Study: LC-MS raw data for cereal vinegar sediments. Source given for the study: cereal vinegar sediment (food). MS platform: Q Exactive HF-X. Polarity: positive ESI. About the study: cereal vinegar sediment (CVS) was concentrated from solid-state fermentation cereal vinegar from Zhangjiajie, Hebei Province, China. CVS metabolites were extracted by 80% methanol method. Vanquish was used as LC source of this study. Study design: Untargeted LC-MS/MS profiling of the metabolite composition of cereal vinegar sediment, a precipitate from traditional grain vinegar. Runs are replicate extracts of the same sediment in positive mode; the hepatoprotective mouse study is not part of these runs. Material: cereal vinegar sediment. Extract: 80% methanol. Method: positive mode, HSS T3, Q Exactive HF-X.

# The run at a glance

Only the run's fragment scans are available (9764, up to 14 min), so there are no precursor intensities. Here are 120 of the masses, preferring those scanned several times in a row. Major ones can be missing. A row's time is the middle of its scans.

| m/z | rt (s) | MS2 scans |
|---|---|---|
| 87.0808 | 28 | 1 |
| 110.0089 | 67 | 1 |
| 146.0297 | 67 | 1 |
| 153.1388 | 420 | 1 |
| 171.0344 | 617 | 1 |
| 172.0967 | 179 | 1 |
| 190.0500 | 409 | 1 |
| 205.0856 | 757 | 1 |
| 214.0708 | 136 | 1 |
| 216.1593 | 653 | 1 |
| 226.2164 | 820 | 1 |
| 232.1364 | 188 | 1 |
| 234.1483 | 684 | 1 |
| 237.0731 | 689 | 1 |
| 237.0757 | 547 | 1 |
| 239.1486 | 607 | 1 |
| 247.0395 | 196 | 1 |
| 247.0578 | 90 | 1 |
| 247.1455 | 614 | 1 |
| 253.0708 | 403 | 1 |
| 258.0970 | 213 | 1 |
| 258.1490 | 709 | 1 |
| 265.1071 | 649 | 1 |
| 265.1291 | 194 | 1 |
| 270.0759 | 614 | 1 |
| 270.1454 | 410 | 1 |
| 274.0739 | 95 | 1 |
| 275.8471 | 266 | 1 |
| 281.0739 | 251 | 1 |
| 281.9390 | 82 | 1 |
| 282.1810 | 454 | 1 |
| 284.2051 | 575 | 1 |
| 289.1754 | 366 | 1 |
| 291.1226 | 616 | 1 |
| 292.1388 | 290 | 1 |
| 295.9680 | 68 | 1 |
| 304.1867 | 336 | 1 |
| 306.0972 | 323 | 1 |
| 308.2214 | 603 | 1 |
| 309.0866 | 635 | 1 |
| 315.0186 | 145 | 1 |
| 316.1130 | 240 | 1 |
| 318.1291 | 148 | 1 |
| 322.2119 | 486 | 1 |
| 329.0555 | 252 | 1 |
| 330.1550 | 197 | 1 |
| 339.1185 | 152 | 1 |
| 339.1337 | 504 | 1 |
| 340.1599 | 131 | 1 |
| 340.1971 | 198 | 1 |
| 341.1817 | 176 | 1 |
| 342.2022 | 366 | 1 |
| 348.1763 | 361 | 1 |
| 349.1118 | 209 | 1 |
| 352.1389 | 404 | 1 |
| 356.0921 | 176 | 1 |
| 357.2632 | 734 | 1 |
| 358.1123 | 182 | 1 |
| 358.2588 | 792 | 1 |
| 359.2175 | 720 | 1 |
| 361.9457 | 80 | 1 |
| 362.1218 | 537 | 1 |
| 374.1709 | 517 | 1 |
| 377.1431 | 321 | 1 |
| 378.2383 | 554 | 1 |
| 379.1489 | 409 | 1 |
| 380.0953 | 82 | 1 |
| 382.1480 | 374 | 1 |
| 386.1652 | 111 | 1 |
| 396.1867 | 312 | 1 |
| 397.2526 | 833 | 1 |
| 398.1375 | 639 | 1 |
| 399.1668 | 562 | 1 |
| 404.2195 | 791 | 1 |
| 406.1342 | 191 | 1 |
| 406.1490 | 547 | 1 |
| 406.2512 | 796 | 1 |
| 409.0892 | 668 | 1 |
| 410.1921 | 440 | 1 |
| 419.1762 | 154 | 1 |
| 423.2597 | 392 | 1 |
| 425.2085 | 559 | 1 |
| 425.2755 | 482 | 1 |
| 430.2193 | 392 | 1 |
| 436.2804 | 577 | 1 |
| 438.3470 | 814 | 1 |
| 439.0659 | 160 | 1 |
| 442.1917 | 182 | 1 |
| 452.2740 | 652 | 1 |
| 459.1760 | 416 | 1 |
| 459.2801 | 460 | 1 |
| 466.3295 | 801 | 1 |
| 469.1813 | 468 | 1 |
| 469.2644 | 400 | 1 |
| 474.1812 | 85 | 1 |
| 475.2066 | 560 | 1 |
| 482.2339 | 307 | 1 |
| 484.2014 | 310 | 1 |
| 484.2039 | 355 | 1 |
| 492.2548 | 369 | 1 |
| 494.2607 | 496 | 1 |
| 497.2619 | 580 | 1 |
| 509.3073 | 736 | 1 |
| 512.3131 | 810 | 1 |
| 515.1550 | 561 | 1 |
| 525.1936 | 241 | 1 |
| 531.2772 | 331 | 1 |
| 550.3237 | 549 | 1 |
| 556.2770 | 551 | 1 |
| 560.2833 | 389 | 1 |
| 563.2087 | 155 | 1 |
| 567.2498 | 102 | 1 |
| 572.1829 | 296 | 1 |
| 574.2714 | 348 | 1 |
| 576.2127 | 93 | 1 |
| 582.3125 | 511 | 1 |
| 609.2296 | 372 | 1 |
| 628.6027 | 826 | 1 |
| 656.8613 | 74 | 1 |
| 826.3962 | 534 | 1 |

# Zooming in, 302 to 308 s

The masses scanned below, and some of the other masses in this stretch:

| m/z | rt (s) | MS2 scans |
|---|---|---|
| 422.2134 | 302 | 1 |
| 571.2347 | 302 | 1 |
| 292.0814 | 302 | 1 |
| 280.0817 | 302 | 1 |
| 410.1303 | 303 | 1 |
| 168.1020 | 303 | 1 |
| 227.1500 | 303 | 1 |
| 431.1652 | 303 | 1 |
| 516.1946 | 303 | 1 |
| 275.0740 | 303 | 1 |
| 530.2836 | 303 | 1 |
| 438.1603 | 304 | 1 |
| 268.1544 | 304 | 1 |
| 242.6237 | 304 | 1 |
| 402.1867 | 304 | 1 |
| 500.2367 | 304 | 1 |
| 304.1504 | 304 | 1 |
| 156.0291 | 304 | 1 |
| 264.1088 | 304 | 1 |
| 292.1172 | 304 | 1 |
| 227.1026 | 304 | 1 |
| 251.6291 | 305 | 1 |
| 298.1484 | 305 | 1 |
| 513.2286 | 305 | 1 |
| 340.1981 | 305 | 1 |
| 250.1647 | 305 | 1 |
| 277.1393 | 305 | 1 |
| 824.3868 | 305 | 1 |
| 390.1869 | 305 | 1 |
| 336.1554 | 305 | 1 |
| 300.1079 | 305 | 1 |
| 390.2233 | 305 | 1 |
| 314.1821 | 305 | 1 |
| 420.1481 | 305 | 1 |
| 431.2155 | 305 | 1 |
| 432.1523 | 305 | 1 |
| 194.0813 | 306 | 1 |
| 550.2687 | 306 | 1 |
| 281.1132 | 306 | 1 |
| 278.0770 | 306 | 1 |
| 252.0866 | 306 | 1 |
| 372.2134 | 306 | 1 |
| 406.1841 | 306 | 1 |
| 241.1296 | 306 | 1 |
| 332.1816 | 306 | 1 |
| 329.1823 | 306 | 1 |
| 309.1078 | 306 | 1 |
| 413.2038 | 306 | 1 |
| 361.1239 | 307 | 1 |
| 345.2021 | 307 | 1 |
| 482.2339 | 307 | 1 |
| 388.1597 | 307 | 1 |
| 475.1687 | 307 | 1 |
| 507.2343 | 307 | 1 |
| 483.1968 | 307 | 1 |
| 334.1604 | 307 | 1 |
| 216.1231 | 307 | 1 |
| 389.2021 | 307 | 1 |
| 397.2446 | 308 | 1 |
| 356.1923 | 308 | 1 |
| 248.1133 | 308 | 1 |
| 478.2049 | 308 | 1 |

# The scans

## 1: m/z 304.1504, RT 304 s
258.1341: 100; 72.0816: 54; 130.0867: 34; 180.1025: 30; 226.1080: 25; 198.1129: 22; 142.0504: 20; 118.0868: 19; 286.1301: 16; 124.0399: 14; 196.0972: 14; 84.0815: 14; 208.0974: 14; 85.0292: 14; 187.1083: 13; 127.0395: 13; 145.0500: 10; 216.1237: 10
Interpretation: Best ion formula, uncertain: C12H22N3O6+. Another ion of the same compound would help confirm this.
Peaks: 72.0816: C4H10N+; 84.0815: C5H10N+; 85.0292: C4H5O2+; 118.0868: C5H12NO2+; 124.0399: C6H6NO2+; 127.0395: C6H7O3+; 130.0867: C6H12NO2+; 142.0504: C6H8NO3+; 145.0500: C6H9O4+; 180.1025: C10H14NO2+; 187.1083: C8H15N2O3+; 196.0972: C10H14NO3+; 198.1129: C10H16NO3+; 208.0974: C11H14NO3+; 216.1237: C10H18NO4+ (loss of C2H4N2O2); 226.1080: C11H16NO4+ (loss of CH6N2O2)

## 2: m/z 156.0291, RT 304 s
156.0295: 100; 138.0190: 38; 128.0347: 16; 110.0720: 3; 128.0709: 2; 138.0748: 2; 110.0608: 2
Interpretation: Likely formula C6H5NO4 ([M+H]+, ion C6H6NO4+).
Peaks: 128.0347: C5H6NO3+ (loss of CO); 138.0190: C6H4NO3+ (loss of H2O); 156.0295: C6H6NO4+ precursor

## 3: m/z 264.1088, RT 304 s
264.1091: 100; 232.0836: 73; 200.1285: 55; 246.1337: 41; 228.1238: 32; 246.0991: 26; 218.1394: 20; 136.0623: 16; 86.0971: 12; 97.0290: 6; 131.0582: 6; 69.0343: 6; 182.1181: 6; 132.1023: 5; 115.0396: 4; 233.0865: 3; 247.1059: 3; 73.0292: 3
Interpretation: Precursor loses H2O to 246.0991, CH4O to 232.0836. Small ions: 136.0623 C5H6N5+, 132.1023 C6H14NO2+, 97.0290 C5H5O2+, 86.0971 C5H12N+, 69.0343 C4H5O+. Possible markers: 136.0623 (protonated adenine), 86.0971 (leucine or isoleucine immonium).

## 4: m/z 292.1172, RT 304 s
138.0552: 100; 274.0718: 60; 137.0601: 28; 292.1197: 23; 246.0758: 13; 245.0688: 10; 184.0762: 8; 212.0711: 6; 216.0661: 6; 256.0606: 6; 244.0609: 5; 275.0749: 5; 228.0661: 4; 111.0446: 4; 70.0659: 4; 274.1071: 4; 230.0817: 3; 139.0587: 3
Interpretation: Best ion formula, uncertain: C15H18NO5+.
Peaks: 70.0659: C4H8N+; 111.0446: C6H7O2+; 137.0601: C8H9O2+; 138.0552: C7H8NO2+; 184.0762: C12H10NO+; 212.0711: C13H10NO2+; 216.0661: C12H10NO3+ (loss of C3H8O2); 228.0661: C13H10NO3+; 244.0609: C13H10NO4+; 245.0688: C13H11NO4+•; 292.1197: C15H18NO5+ precursor

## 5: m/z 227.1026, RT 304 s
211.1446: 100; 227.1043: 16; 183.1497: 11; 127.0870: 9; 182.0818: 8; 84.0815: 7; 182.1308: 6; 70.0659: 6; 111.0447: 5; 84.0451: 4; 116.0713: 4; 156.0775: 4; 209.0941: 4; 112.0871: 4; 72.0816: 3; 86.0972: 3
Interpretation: Best ion formula, uncertain: C10H15N2O4+. Possibly formed in the source. Much of the strong signal is not assigned to this ion.

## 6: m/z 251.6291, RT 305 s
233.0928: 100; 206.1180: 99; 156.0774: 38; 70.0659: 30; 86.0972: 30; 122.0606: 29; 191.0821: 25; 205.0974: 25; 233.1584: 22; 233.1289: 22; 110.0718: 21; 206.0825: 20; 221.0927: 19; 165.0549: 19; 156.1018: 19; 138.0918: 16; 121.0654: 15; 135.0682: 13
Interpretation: No confident match or formula.

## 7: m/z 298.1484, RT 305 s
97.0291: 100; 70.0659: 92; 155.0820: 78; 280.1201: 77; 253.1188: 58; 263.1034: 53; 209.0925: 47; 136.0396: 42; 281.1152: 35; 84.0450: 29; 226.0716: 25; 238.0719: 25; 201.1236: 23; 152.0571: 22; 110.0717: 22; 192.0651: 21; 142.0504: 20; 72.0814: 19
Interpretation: Small ions: 155.0820 C7H11N2O2+, 142.0504 C6H8NO3+, 110.0717 C5H8N3+, 97.0291 C5H5O2+, 84.0450 C4H6NO+, 72.0814 C4H10N+, 70.0659 C4H8N+. Possible markers: 110.0717 (histidine immonium), 84.0450 (glutamate or glutamine fragment), 70.0659 (proline immonium).

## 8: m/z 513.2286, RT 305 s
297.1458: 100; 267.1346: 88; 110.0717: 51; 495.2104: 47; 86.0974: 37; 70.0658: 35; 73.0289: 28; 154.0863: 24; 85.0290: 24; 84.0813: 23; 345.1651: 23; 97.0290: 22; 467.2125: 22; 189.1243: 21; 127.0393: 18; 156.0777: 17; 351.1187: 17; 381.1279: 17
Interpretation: Precursor loses C12H20O10 to 189.1243. Small ions: 156.0777 C6H10N3O2+, 127.0393 C6H7O3+, 110.0717 C5H8N3+, 97.0290 C5H5O2+, 86.0974 C5H12N+, 85.0290 C4H5O2+, 84.0813 C5H10N+, 73.0289 C3H5O2+, 70.0658 C4H8N+. Possible markers: 110.0717 (histidine immonium), 86.0974 (leucine or isoleucine immonium), 84.0813 (lysine or pipecolate immonium).

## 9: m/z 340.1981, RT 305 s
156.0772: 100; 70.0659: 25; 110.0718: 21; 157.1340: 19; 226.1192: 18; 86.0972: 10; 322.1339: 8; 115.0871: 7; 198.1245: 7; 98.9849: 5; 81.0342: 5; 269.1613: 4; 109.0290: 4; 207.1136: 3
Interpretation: Likely formula C15H25N5O4 ([M+H]+, ion C15H26N5O4+).
Peaks: 70.0659: C4H8N+; 81.0342: C5H5O+; 86.0972: C5H12N+; 110.0718: C5H8N3+; 115.0871: C5H11N2O+; 156.0772: C6H10N3O2+; 157.1340: C8H17N2O+; 198.1245: C9H16N3O2+; 226.1192: C10H16N3O3+; 269.1613: C12H21N4O3+ (loss of C3H5NO)

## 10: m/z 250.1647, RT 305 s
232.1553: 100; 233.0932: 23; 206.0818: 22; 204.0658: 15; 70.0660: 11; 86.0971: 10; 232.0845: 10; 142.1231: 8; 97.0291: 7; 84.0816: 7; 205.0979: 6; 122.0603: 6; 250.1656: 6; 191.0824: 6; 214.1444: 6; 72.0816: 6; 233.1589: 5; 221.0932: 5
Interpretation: Likely formula C11H23NO5 ([M+H]+, ion C11H24NO5+).
Peaks: 70.0660: C4H8N+; 72.0816: C4H10N+; 84.0816: C5H10N+; 86.0971: C5H12N+; 97.0291: C5H5O2+; 122.0603: C7H8NO+; 142.1231: C8H16NO+; 214.1444: C11H20NO3+ (loss of 2 H2O); 232.1553: C11H22NO4+ (loss of H2O); 250.1656: C11H24NO5+ precursor

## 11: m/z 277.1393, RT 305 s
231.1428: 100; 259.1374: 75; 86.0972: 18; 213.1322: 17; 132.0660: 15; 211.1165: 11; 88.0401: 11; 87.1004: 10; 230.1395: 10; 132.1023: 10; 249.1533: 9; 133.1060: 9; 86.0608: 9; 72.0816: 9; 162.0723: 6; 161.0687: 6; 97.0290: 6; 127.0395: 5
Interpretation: Small ions: 132.1023 C6H14NO2+, 132.0660 C5H10NO3+, 127.0395 C6H7O3+, 97.0290 C5H5O2+, 88.0401 C3H6NO2+, 86.0972 C5H12N+, 86.0608 C4H8NO+, 72.0816 C4H10N+. Possible markers: 86.0972 (leucine or isoleucine immonium).

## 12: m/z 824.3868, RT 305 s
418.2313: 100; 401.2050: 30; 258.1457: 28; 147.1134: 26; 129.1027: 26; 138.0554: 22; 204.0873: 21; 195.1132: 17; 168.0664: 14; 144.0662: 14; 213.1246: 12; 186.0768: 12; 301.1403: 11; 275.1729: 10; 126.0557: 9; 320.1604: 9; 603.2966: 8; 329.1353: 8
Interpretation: Likely formula C33H57N7O17 ([M+H]+, ion C33H58N7O17+).
Chance of each structure for C33H57N7O17 [M+H]+: (NAG)(NAM)-AqK, CC(=O)NC1C(OC2C(CO)OC(O)C(NC(C)=O)C2OC(C)C(=O)NC(C)C(=O)NC(CCC(=O)NC(CCCCN)C(=O)O)C(N)=O)OC(CO)C(O)C1O (in silico): 10%; CC(=O)NC1C(O)OC(CO)C(OC2OC(CO)C(O)C(OC(C)C(=O)NC(C)C(=O)NC(CCC(=O)NC(CCCCN)C(=O)O)C(N)=O)C2NC(C)=O)C1O: 6%; other: 84%
Peaks: 126.0557: C6H8NO2+; 129.1027: C6H13N2O+; 138.0554: C7H8NO2+; 144.0662: C6H10NO3+; 147.1134: C6H15N2O2+; 168.0664: C8H10NO3+; 186.0768: C8H12NO4+; 195.1132: C10H15N2O2+; 204.0873: C8H14NO5+; 213.1246: C10H17N2O3+; 258.1457: C11H20N3O4+; 275.1729: C11H23N4O4+; 301.1403: C13H21N2O6+; 329.1353: C14H21N2O7+

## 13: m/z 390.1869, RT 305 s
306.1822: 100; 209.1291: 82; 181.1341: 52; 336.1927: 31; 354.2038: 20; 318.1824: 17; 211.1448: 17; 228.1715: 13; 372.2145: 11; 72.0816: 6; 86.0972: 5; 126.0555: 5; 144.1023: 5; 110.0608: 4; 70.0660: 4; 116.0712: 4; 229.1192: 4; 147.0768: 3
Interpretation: Small ions: 86.0972 C5H12N+, 72.0816 C4H10N+. Ranked ion formulas (unconfirmed): C16H28N3O8+ 0.31.

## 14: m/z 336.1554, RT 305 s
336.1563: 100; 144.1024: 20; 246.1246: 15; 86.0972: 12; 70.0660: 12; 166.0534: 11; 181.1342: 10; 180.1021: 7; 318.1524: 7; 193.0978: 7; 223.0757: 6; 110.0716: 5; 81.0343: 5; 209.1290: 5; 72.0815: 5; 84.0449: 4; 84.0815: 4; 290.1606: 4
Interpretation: Best ion formula, uncertain: C16H22N3O5+. The call may need more than this one scan.
Peaks: 70.0660: C4H8N+; 72.0815: C4H10N+; 81.0343: C5H5O+; 84.0449: C4H6NO+; 84.0815: C5H10N+; 86.0972: C5H12N+; 110.0716: C5H8N3+; 144.1024: C7H14NO2+; 166.0534: C11H6N2+•; 180.1021: C10H14NO2+; 181.1342: C10H17N2O+; 193.0978: C10H13N2O2+; 209.1290: C11H17N2O2+; 223.0757: C15H11O2+; 246.1246: C13H16N3O2+ (loss of C3H6O3); 336.1563: C16H22N3O5+ precursor

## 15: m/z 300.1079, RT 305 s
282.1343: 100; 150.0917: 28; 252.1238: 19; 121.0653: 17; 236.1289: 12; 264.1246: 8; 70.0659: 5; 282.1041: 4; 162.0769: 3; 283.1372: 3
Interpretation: Best ion formula, uncertain: C13H18NO7+. Another ion of the same compound would help confirm this.

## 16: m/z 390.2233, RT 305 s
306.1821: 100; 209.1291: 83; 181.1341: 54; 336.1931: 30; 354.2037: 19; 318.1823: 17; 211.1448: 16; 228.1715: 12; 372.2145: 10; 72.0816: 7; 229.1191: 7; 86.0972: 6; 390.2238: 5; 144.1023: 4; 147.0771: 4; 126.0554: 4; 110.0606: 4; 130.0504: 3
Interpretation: Likely formula C17H31N3O7 ([M+H]+, ion C17H32N3O7+).
Peaks: 72.0816: C4H10N+; 86.0972: C5H12N+; 126.0554: C6H8NO2+; 144.1023: C7H14NO2+; 147.0771: C5H11N2O3+; 181.1341: C10H17N2O+; 209.1291: C11H17N2O2+; 211.1448: C11H19N2O2+; 228.1715: C11H22N3O2+; 229.1191: C10H17N2O4+; 306.1821: C16H24N3O3+; 318.1823: C17H24N3O3+; 336.1931: C17H26N3O4+ (loss of 3 H2O); 354.2037: C17H28N3O5+ (loss of 2 H2O); 372.2145: C17H30N3O6+ (loss of H2O); 390.2238: C17H32N3O7+ precursor

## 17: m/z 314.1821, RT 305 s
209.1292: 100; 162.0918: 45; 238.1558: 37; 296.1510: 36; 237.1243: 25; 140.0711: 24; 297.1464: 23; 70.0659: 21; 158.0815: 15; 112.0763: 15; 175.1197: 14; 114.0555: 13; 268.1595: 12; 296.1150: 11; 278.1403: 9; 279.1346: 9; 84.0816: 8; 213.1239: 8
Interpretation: Small ions: 114.0555 C5H8NO2+, 112.0763 C6H10NO+, 84.0816 C5H10N+, 70.0659 C4H8N+. Possible markers: 70.0659 (proline immonium).

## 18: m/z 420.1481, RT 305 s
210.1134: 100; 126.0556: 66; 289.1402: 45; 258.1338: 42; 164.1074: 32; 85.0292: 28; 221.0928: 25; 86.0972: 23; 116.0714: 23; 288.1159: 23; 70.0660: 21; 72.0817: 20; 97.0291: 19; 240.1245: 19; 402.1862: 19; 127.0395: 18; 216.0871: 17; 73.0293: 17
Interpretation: Small ions: 164.1074 C10H14NO+, 127.0395 C6H7O3+, 126.0556 C6H8NO2+, 116.0714 C5H10NO2+, 97.0291 C5H5O2+, 86.0972 C5H12N+, 85.0292 C4H5O2+, 73.0293 C3H5O2+, 72.0817 C4H10N+, 70.0660 C4H8N+. Possible markers: 86.0972 (leucine or isoleucine immonium), 70.0660 (proline immonium).

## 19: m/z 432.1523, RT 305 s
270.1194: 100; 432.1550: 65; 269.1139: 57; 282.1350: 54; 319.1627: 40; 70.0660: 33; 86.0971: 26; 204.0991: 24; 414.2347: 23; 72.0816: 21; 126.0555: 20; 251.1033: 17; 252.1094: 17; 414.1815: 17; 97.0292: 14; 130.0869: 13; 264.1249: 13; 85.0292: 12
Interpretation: Small ions: 130.0869 C6H12NO2+, 126.0555 C6H8NO2+, 97.0292 C5H5O2+, 86.0971 C5H12N+, 85.0292 C4H5O2+, 72.0816 C4H10N+, 70.0660 C4H8N+. Possible markers: 86.0971 (leucine or isoleucine immonium), 70.0660 (proline immonium).

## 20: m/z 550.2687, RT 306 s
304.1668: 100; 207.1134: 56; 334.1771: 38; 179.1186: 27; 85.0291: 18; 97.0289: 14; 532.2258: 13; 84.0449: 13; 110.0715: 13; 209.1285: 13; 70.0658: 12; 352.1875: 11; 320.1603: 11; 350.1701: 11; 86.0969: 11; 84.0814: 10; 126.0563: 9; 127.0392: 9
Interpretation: Small ions: 127.0392 C6H7O3+, 110.0715 C5H8N3+, 97.0289 C5H5O2+, 86.0969 C5H12N+, 85.0291 C4H5O2+, 84.0814 C5H10N+, 84.0449 C4H6NO+, 70.0658 C4H8N+. Ranked ion formulas (unconfirmed): C26H40N5O6S+ 0.09.

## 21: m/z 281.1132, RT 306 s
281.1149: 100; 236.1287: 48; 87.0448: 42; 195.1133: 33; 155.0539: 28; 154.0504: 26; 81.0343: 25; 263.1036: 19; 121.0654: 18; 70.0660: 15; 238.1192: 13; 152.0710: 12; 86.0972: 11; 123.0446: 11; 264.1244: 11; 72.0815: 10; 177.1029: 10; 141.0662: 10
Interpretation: Best ion formula, uncertain: C13H17N2O5+. This scan alone may not settle the call.
Peaks: 70.0660: C4H8N+; 72.0815: C4H10N+; 81.0343: C5H5O+; 86.0972: C5H12N+; 87.0448: C4H7O2+; 121.0654: C8H9O+; 123.0446: C7H7O2+; 141.0662: C6H9N2O2+; 152.0710: C8H10NO2+; 154.0504: C7H8NO3+; 177.1029: C10H13N2O+; 195.1133: C10H15N2O2+ (loss of C3H2O3); 263.1036: C13H15N2O4+ (loss of H2O); 281.1149: C13H17N2O5+ precursor

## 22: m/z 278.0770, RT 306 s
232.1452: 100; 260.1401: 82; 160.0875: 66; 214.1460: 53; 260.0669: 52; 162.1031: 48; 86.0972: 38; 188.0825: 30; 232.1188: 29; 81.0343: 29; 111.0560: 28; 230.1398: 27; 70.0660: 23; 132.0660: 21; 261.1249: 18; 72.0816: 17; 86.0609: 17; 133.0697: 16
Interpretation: Precursor loses H2O to 260.0669. Small ions: 160.0875 C9H10N3+, 132.0660 C5H10NO3+, 111.0560 C5H7N2O+, 86.0609 C4H8NO+, 81.0343 C5H5O+, 72.0816 C4H10N+, 70.0660 C4H8N+. Possible markers: 70.0660 (proline immonium).

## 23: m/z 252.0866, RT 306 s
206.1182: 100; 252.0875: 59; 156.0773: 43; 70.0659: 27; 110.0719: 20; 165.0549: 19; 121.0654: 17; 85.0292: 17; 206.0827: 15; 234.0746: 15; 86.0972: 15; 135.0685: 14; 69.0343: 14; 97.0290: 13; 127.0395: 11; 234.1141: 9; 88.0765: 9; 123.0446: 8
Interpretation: Ion formula C12H14NO5+; adduct and structure open. Another ion of the same compound would help confirm this.

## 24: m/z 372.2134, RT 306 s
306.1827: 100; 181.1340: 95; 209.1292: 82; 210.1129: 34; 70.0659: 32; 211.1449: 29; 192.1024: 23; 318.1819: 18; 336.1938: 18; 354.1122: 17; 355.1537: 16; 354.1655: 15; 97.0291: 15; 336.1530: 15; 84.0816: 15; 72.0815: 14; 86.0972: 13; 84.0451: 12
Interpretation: Comes out with scan 16, and together they fit one molecule, C17H31N3O7, as [M+H]+ there and [M+H-H2O]+ here. The ion is then C17H30N3O6+.
Peaks: 70.0659: C4H8N+; 72.0815: C4H10N+; 84.0451: C4H6NO+; 84.0816: C5H10N+; 86.0972: C5H12N+; 97.0291: C5H5O2+; 181.1340: C10H17N2O+; 192.1024: C11H14NO2+; 209.1292: C11H17N2O2+; 210.1129: C11H16NO3+; 211.1449: C11H19N2O2+; 306.1827: C16H24N3O3+; 318.1819: C17H24N3O3+ (loss of 3 H2O); 336.1938: C17H26N3O4+ (loss of 2 H2O)

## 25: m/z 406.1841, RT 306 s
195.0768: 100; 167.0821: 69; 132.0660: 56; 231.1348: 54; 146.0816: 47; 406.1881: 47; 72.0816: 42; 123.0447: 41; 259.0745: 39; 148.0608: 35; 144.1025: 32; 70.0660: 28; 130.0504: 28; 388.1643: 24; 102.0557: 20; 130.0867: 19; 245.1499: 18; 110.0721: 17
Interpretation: Small ions: 167.0821 C8H11N2O2+, 146.0816 C6H12NO3+, 144.1025 C7H14NO2+, 132.0660 C5H10NO3+, 130.0867 C6H12NO2+, 130.0504 C5H8NO3+, 123.0447 C7H7O2+, 110.0721 C5H8N3+, 102.0557 C4H8NO2+, 72.0816 C4H10N+, 70.0660 C4H8N+. Possible markers: 110.0721 (histidine immonium), 70.0660 (proline immonium).

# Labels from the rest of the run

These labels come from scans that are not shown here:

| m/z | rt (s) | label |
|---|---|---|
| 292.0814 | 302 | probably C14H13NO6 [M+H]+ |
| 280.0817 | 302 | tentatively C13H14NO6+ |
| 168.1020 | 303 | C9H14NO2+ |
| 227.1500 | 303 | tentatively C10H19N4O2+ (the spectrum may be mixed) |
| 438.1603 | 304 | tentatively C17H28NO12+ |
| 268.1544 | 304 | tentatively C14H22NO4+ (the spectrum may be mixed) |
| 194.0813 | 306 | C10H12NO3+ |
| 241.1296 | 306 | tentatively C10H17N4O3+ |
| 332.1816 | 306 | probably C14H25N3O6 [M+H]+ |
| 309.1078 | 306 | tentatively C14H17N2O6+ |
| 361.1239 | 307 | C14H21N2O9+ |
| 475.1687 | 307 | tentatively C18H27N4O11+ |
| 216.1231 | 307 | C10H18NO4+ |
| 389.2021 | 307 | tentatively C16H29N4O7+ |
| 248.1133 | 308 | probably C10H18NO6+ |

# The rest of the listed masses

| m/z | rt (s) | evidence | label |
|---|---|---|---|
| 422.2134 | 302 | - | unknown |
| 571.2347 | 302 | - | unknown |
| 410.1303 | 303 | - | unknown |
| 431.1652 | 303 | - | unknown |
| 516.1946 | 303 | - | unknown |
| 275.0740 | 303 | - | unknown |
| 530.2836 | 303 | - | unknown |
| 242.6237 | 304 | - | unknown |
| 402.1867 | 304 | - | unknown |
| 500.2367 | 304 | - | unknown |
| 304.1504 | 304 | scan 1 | tentatively C12H22N3O6+ |
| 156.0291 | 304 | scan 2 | probably C6H5NO4 [M+H]+ |
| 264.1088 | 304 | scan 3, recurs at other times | unknown (perhaps background, or a peak's tail) |
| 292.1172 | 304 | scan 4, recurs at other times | tentatively C15H18NO5+ (perhaps background, or a peak's tail) |
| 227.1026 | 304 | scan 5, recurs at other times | tentatively C10H15N2O4+ (the spectrum may be mixed) (perhaps background, or a peak's tail) |
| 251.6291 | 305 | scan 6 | unknown |
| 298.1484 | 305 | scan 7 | unknown |
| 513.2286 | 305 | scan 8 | unknown |
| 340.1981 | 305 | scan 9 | probably C15H25N5O4 [M+H]+ |
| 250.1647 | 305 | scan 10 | probably C11H23NO5 [M+H]+ |
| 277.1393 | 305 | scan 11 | unknown |
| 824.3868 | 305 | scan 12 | probably C33H57N7O17 [M+H]+ |
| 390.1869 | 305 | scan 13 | unknown |
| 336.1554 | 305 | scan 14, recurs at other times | tentatively C16H22N3O5+ (perhaps background, or a peak's tail) |
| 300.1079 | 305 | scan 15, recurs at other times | tentatively C13H18NO7+ (perhaps background, or a peak's tail) |
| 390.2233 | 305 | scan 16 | probably C17H31N3O7 [M+H]+ |
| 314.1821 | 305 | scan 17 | unknown |
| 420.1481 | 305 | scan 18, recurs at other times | unknown (perhaps background, or a peak's tail) |
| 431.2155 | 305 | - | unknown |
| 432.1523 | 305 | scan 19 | unknown |
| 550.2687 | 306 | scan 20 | unknown |
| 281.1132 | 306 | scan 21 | tentatively C13H17N2O5+ |
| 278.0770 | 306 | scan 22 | unknown |
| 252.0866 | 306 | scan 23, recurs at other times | probably C12H14NO5+ (perhaps background, or a peak's tail) |
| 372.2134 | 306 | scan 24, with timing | probably [M+H-H2O]+ of the molecule that gives 390.2233 (C17H31N3O7) |
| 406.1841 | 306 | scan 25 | unknown |
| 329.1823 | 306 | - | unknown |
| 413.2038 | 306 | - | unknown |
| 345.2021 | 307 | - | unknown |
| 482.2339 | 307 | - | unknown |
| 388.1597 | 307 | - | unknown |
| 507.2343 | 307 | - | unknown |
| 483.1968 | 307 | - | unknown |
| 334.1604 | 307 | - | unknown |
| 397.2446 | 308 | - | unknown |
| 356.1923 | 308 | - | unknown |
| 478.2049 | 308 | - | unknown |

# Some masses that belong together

- At 305 s, 2 masses probably come from one molecule, C17H31N3O7: 390.2233 [M+H]+ and 372.2134 [M+H-H2O]+.